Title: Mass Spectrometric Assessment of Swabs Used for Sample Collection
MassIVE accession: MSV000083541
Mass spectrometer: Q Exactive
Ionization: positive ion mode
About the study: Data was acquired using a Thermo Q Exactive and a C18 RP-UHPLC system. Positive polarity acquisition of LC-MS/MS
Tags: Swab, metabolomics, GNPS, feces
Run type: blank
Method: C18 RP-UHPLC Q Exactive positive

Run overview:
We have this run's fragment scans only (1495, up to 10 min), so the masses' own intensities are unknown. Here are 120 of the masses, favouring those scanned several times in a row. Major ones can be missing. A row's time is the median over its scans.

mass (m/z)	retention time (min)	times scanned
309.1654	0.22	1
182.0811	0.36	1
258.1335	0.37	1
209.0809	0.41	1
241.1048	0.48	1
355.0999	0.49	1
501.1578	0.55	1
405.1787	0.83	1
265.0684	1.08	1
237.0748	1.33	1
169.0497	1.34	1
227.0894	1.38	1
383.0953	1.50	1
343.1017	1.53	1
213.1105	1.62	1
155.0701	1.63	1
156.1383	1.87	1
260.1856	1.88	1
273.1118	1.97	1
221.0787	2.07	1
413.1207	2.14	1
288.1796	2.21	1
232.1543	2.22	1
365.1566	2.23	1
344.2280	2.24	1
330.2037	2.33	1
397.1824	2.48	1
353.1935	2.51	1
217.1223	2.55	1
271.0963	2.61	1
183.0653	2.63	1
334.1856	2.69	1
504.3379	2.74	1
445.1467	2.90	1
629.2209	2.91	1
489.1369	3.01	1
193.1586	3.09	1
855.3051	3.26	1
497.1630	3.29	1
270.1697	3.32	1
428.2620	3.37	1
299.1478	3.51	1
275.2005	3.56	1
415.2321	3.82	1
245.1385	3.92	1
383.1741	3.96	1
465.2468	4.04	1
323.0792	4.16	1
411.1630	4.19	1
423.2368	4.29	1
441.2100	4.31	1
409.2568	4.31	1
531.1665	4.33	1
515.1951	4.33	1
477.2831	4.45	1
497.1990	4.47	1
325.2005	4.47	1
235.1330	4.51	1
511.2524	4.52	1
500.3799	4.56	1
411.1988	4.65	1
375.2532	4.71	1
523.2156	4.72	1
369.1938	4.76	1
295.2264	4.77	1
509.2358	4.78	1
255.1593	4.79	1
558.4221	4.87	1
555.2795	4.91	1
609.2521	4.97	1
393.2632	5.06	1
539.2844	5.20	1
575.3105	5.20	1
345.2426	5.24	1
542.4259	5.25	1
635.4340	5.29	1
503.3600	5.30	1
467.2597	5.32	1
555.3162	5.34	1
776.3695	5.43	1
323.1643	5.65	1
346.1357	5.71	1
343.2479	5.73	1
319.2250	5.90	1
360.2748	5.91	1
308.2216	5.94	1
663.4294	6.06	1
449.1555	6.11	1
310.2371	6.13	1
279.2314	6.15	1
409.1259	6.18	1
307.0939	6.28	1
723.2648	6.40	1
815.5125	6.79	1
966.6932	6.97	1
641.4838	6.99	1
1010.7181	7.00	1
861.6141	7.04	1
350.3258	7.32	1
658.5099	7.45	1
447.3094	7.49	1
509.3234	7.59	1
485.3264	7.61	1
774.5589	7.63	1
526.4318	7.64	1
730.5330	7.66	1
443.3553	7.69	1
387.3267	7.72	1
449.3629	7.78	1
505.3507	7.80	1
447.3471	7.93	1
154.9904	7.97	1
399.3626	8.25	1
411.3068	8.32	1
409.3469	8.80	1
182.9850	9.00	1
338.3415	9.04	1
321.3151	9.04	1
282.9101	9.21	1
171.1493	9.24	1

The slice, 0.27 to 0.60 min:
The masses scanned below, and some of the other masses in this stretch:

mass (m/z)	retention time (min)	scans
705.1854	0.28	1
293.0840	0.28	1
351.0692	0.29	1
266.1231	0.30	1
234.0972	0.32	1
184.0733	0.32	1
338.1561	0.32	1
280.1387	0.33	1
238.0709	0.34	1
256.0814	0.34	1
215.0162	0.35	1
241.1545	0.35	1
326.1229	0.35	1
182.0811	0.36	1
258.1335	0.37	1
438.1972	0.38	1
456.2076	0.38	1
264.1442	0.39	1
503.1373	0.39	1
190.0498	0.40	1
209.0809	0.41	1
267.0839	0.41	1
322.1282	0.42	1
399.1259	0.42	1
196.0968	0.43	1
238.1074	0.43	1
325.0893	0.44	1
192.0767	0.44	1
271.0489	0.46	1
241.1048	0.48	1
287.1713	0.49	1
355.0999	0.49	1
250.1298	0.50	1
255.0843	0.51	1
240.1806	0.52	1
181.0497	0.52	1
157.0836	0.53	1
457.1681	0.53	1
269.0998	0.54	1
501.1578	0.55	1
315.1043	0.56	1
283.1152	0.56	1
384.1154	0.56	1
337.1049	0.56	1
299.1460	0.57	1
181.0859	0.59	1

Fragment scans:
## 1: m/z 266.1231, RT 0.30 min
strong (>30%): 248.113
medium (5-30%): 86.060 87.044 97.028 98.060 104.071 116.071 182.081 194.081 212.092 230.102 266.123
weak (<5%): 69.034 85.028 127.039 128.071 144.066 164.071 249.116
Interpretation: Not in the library, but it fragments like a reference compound (O=CC(NCC(O)C(O)CO)C(O)C(O)C(O)CO) offset by -18.0106 = -H2O. That gives C10H20NO7+. Suggests water lost: an anhydro form, or an in-source dehydration ion of the same compound. The formula is firmer than the structure.
Assigned peaks: 266.123 precursor | 248.113 C10H18NO6+ (H2O lost) | 230.102 C10H16NO5+ (2 H2O lost) | 212.092 C10H14NO4+ (3 H2O lost) | 194.081 C10H12NO3+ | 182.081 C9H12NO3+ | 164.071 C9H10NO2+ | 144.066 C6H10NO3+ | 128.071 C6H10NO2+ | 127.039 C6H7O3+ | 116.071 C5H10NO2+ | 104.071 C4H10NO2+ | 98.060 C5H8NO+ | 97.028 C5H5O2+ | 87.044 C4H7O2+ | 86.060 C4H8NO+ | 85.028 C4H5O2+ | 69.034 C4H5O+

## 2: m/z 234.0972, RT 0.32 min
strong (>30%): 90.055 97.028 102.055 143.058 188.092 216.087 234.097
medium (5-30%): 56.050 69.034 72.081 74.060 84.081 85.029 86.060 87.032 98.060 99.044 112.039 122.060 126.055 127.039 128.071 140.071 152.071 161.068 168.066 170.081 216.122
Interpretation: Composition C9H16NO6+; not identified further. (p = 1.00). Class: Carboxylic acids and derivatives.
Assigned peaks: 234.097 precursor | 216.087 C9H14NO5+ (H2O lost) | 188.092 C8H14NO4+ (CH2O2 lost) | 170.081 C8H12NO3+ (CH2O2 + H2O lost) | 168.066 C8H10NO3+ | 152.071 C8H10NO2+ | 140.071 C7H10NO2+ (C2H6O4 lost) | 128.071 C6H10NO2+ | 127.039 C6H7O3+ | 126.055 C6H8NO2+ | 122.060 C7H8NO+ | 112.039 C5H6NO2+ | 102.055 C4H8NO2+ | 99.044 C5H7O2+ | 98.060 C5H8NO+ | 97.028 C5H5O2+ | 90.055 C3H8NO2+ | 86.060 C4H8NO+ | 85.029 C4H5O2+ | 84.081 C5H10N+ | 74.060 C3H8NO+ | 72.081 C4H10N+ | 69.034 C4H5O+ | 56.050 C3H6N+

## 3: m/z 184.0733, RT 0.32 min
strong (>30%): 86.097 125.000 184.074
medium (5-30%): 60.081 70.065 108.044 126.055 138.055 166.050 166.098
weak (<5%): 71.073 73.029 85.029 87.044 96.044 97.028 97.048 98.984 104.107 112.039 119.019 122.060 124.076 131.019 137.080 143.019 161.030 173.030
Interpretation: Composition C5H15NO4P+; not identified further. (p = 0.96).
Assigned peaks: 184.074 precursor | 125.000 C2H6O4P+ (C3H9N lost) | 98.984 H4O4P+ (C5H11N lost) | 86.097 C5H12N+ (H3PO4 lost) | 70.065 C4H8N+ | 60.081 C3H10N+

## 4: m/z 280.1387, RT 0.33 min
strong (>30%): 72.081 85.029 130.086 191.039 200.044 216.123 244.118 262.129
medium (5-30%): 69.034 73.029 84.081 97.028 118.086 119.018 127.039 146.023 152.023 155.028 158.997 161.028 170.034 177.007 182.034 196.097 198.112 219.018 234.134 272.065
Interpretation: Composition C11H22NO7+; not identified further. (p = 0.99).
Possible structures for C11H21NO7 [M+H]+ (probability): CC(C)C(NCC(=O)C(O)C(O)C(O)CO)C(=O)O 18% | N-(1-Deoxy-1-fructosyl)valine, CC(C)C(NCC1(O)OC(CO)C(O)C1O)C(=O)O 10% | N-(1-deoxy-fructopyranos-1-yl)-valine betaine, CC(C)C(NCC1(O)OCC(O)C(O)C1O)C(=O)O 7% | not listed 65%
Assigned peaks: 262.129 C11H20NO6+ (H2O lost) | 244.118 C11H18NO5+ (2 H2O lost) | 234.134 C10H20NO5+ (CH2O2 lost) | 216.123 C10H18NO4+ (CH2O2 + H2O lost) | 198.112 C10H16NO3+ | 196.097 C10H14NO3+ | 130.086 C6H12NO2+ | 127.039 C6H7O3+ | 118.086 C5H12NO2+ | 97.028 C5H5O2+ | 85.029 C4H5O2+ | 84.081 C5H10N+ | 73.029 C3H5O2+ | 72.081 C4H10N+ | 69.034 C4H5O+

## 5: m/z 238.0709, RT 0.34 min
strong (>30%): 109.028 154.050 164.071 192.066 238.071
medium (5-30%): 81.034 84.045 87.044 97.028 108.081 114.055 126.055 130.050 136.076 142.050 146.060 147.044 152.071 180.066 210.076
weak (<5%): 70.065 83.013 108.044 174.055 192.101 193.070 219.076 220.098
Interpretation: Likely formula C11H11NO5 ([M+H]+, ion C11H12NO5+). (p = 0.79). Class: Carboxylic acids and derivatives.
Possible structures for C11H11NO5 [M+H]+ (probability): O=C(CN1C(=O)CCC1C(=O)O)c1ccco1 38% | not listed 62%
Assigned peaks: 238.071 precursor | 210.076 C10H12NO4+ (CO lost) | 192.066 C10H10NO3+ (CH2O2 lost) | 180.066 C9H10NO3+ (C2H2O2 lost) | 174.055 C10H8NO2+ (CH2O2 + H2O lost) | 164.071 C9H10NO2+ (C2H2O3 lost) | 154.050 C7H8NO3+ (C4H4O2 lost) | 152.071 C8H10NO2+ (C3H2O3 lost) | 147.044 C9H7O2+ (C2H5NO3 lost) | 146.060 C9H8NO+ (C2H4O4 lost) | 142.050 C6H8NO3+ (C5H4O2 lost) | 136.076 C8H10NO+ | 130.050 C5H8NO3+ | 126.055 C6H8NO2+ | 114.055 C5H8NO2+ | 109.028 C6H5O2+ | 108.081 C7H10N+ | 108.044 C6H6NO+ | 97.028 C5H5O2+ | 87.044 C4H7O2+ | 84.045 C4H6NO+ | 81.034 C5H5O+

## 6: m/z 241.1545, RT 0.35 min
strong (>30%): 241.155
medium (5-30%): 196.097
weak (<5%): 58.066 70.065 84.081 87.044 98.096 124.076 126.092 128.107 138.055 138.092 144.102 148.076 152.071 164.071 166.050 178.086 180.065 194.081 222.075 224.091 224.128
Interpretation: Likely formula C12H17NO3 ([M+NH4]+, ion C12H21N2O3+). (p = 0.95).
Assigned peaks: 241.155 precursor | 196.097 C10H14NO3+ (C2H7N lost) | 178.086 C10H12NO2+ | 164.071 C9H10NO2+ | 152.071 C8H10NO2+ (C4H11NO lost) | 148.076 C9H10NO+ | 138.092 C8H12NO+ | 138.055 C7H8NO2+ | 128.107 C7H14NO+ | 126.092 C7H12NO+ | 124.076 C7H10NO+ | 98.096 C6H12N+ | 87.044 C4H7O2+ | 84.081 C5H10N+ | 70.065 C4H8N+ | 58.066 C3H8N+

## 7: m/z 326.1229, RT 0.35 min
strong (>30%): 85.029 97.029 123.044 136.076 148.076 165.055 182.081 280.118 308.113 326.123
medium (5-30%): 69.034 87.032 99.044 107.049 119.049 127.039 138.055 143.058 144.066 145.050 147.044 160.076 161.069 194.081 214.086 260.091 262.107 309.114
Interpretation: Composition C15H20NO7+; not identified further. (p = 1.00). Class: Carboxylic acids and derivatives.
Assigned peaks: 326.123 precursor | 308.113 C15H18NO6+ (H2O lost) | 280.118 C14H18NO5+ (CH2O2 lost) | 262.107 C14H16NO4+ (CH2O2 + H2O lost) | 260.091 C14H14NO4+ | 214.086 C13H12NO2+ | 194.081 C10H12NO3+ | 182.081 C9H12NO3+ | 165.055 C9H9O3+ | 160.076 C10H10NO+ | 148.076 C9H10NO+ | 147.044 C9H7O2+ | 145.050 C6H9O4+ | 144.066 C6H10NO3+ | 138.055 C7H8NO2+ | 136.076 C8H10NO+ | 127.039 C6H7O3+ | 123.044 C7H7O2+ | 119.049 C8H7O+ | 107.049 C7H7O+ | 99.044 C5H7O2+ | 97.029 C5H5O2+ | 85.029 C4H5O2+ | 69.034 C4H5O+

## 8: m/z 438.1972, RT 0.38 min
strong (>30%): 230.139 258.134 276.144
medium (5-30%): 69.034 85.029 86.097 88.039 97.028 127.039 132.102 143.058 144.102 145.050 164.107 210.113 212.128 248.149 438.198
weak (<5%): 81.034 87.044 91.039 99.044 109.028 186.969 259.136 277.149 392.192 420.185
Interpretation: Composition C18H32NO11+; not identified further. (p = 0.92).
Assigned peaks: 438.198 precursor | 276.144 C12H22NO6+ | 258.134 C12H20NO5+ | 248.149 C11H22NO5+ | 230.139 C11H20NO4+ | 212.128 C11H18NO3+ | 210.113 C11H16NO3+ | 164.107 C10H14NO+ | 145.050 C6H9O4+ | 144.102 C7H14NO2+ | 132.102 C6H14NO2+ | 127.039 C6H7O3+ | 97.028 C5H5O2+ | 88.039 C3H6NO2+ | 86.097 C5H12N+ | 85.029 C4H5O2+ | 69.034 C4H5O+

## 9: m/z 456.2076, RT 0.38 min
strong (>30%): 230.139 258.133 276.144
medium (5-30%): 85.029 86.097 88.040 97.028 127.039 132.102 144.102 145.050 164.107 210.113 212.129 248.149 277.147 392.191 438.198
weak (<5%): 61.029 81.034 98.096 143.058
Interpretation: Composition C18H34NO12+; not identified further. (p = 1.00).
Assigned peaks: 438.198 C18H32NO11+ (H2O lost) | 392.191 C17H30NO9+ (CH2O2 + H2O lost) | 276.144 C12H22NO6+ | 258.133 C12H20NO5+ | 248.149 C11H22NO5+ | 230.139 C11H20NO4+ | 212.129 C11H18NO3+ | 210.113 C11H16NO3+ | 164.107 C10H14NO+ | 145.050 C6H9O4+ | 144.102 C7H14NO2+ | 132.102 C6H14NO2+ | 127.039 C6H7O3+ | 97.028 C5H5O2+ | 88.040 C3H6NO2+ | 86.097 C5H12N+ | 85.029 C4H5O2+

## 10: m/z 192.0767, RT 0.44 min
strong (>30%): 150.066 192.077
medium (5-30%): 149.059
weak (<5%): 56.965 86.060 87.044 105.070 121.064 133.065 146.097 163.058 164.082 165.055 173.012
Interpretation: Composition C9H10N3O2+; not identified further. (p = 1.00).
Assigned peaks: 192.077 precursor | 150.066 C7H8N3O+ (C2H2O lost) | 149.059 C7H7N3O+•

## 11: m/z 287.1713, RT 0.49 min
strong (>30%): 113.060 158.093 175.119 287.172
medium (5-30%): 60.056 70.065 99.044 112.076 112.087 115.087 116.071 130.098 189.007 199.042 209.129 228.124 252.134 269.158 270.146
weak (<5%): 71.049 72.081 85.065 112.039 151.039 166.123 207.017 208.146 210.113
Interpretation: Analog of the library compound (CCCC=CC(=O)NC(CCCNC(=N)N)C(=O)O); mass difference +15.9949, +O. That gives C12H22N4O4 ([M+H]+). The scaffold is a hypothesis.
Assigned peaks: 287.172 precursor | 270.146 C12H20N3O4+ (NH3 lost) | 228.124 C11H18NO4+ (CH5N3 lost) | 209.129 C11H17N2O2+ (CH6N2O2 lost) | 175.119 C6H15N4O2+ | 166.123 C10H16NO+ | 158.093 C6H12N3O2+ | 130.098 C5H12N3O+ | 116.071 C5H10NO2+ | 115.087 C5H11N2O+ | 113.060 C6H9O2+ | 112.087 C5H10N3+ | 85.065 C5H9O+ | 72.081 C4H10N+ | 70.065 C4H8N+

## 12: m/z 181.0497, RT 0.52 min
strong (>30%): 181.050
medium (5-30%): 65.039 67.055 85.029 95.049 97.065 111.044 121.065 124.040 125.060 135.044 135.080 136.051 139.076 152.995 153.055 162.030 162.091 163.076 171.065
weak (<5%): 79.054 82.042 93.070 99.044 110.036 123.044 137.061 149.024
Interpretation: Composition C9H9O4+; not identified further.

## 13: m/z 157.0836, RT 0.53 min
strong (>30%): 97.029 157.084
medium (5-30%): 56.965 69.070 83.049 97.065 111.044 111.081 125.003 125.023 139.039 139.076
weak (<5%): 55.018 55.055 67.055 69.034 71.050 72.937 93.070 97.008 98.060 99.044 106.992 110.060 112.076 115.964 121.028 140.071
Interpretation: Tentative composition C6H14NaO3+. This spectrum alone may not be enough to confirm it.

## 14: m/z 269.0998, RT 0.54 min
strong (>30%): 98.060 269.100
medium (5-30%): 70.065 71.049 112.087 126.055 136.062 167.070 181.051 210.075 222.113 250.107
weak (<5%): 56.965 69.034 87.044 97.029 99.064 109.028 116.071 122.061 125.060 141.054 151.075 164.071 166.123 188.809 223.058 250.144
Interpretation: Small ions: 136.062 C5H6N5+, 126.055 C6H8NO2+, 125.060 C7H9O2+, 122.061 C7H8NO+, 116.071 C5H10NO2+, 112.087 C5H10N3+, 98.060 C5H8NO+, 97.029 C5H5O2+, 87.044 C4H7O2+, 71.049 C4H7O+, 70.065 C4H8N+, 69.034 C4H5O+.

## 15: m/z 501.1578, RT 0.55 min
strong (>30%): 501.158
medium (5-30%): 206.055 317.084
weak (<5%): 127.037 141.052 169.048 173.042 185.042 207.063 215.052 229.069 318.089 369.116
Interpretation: Tentatively COc1cc(OC)c(OC2OC(COC3OCC(O)(CO)C3O)C(O)C(O)C2O)c(OC)c1 or a related isomer (C20H30O13, [M+Na]+). (p = 0.50). Class: Organooxygen compounds.
Assigned peaks: 501.158 precursor | 369.116 C15H22NaO9+ | 317.084 C11H18NaO9+ | 229.069 C8H14NaO6+ | 215.052 C7H12NaO6+ | 207.063 C9H12NaO4+ | 206.055 C9H11NaO4+• | 185.042 C6H10NaO5+ | 173.042 C5H10NaO5+ | 169.048 C6H10NaO4+ | 127.037 C4H8NaO3+

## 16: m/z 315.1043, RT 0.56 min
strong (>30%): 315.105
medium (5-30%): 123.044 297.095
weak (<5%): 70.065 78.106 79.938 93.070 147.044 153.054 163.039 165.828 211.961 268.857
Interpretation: Precursor loses H2O to 297.095. Small ions: 123.044 C7H7O2+, 93.070 C7H9+, 70.065 C4H8N+.

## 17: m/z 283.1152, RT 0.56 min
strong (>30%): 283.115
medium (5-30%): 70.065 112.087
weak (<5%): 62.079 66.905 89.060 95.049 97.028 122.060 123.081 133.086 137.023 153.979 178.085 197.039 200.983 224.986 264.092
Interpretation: Small ions: 133.086 C6H13O3+, 123.081 C8H11O+, 122.060 C7H8NO+, 112.087 C5H10N3+, 95.049 C6H7O+, 89.060 C4H9O2+, 70.065 C4H8N+. Candidate ion formulas, none certain: C10H15N6O4+, score 0.27.

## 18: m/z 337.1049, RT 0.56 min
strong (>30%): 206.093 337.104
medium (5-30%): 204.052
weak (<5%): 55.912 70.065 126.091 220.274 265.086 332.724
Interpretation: Small ions: 126.091 C7H12NO+, 70.065 C4H8N+.

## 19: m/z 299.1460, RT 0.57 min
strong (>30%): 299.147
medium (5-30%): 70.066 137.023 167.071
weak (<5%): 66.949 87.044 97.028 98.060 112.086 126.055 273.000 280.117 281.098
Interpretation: Small ions: 98.060 C5H8NO+, 97.028 C5H5O2+, 87.044 C4H7O2+, 70.066 C4H8N+.

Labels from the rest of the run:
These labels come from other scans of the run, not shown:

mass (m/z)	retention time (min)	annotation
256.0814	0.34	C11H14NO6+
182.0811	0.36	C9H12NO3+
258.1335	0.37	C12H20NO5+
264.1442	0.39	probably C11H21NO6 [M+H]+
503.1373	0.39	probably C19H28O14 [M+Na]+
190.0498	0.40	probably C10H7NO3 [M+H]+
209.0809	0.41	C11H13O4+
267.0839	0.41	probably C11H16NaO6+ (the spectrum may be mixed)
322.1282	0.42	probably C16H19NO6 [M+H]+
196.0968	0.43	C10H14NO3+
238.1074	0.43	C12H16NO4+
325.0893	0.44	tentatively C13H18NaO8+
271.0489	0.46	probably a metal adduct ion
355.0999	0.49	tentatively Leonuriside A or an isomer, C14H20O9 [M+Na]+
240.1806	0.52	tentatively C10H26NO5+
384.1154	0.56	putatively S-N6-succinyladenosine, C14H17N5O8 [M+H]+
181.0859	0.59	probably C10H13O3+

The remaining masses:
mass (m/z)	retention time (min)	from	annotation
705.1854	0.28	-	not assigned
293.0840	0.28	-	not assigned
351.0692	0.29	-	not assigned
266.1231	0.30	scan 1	C10H20NO7+
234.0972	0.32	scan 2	C9H16NO6+
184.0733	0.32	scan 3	C5H15NO4P+
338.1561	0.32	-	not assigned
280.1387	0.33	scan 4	C11H22NO7+
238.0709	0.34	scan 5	probably C11H11NO5 [M+H]+
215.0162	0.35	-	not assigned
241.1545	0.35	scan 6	probably C12H17NO3 [M+NH4]+
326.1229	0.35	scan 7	C15H20NO7+
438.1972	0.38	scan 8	C18H32NO11+
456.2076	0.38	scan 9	C18H34NO12+
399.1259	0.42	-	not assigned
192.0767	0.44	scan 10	C9H10N3O2+
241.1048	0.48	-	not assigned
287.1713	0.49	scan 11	probably C12H22N4O4 [M+H]+
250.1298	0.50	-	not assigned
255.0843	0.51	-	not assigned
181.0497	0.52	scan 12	probably C9H9O4+
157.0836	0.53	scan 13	tentatively C6H14NaO3+
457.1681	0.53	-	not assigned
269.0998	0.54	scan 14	not assigned
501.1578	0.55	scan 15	tentatively COc1cc(OC)c(OC2OC(COC3OCC(O)(CO)C3O)C(O)C(O)C2O)c(OC)c1 or an isomer, C20H30O13 [M+Na]+
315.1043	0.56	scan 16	not assigned
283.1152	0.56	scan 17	not assigned
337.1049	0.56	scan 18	not assigned
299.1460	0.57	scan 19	not assigned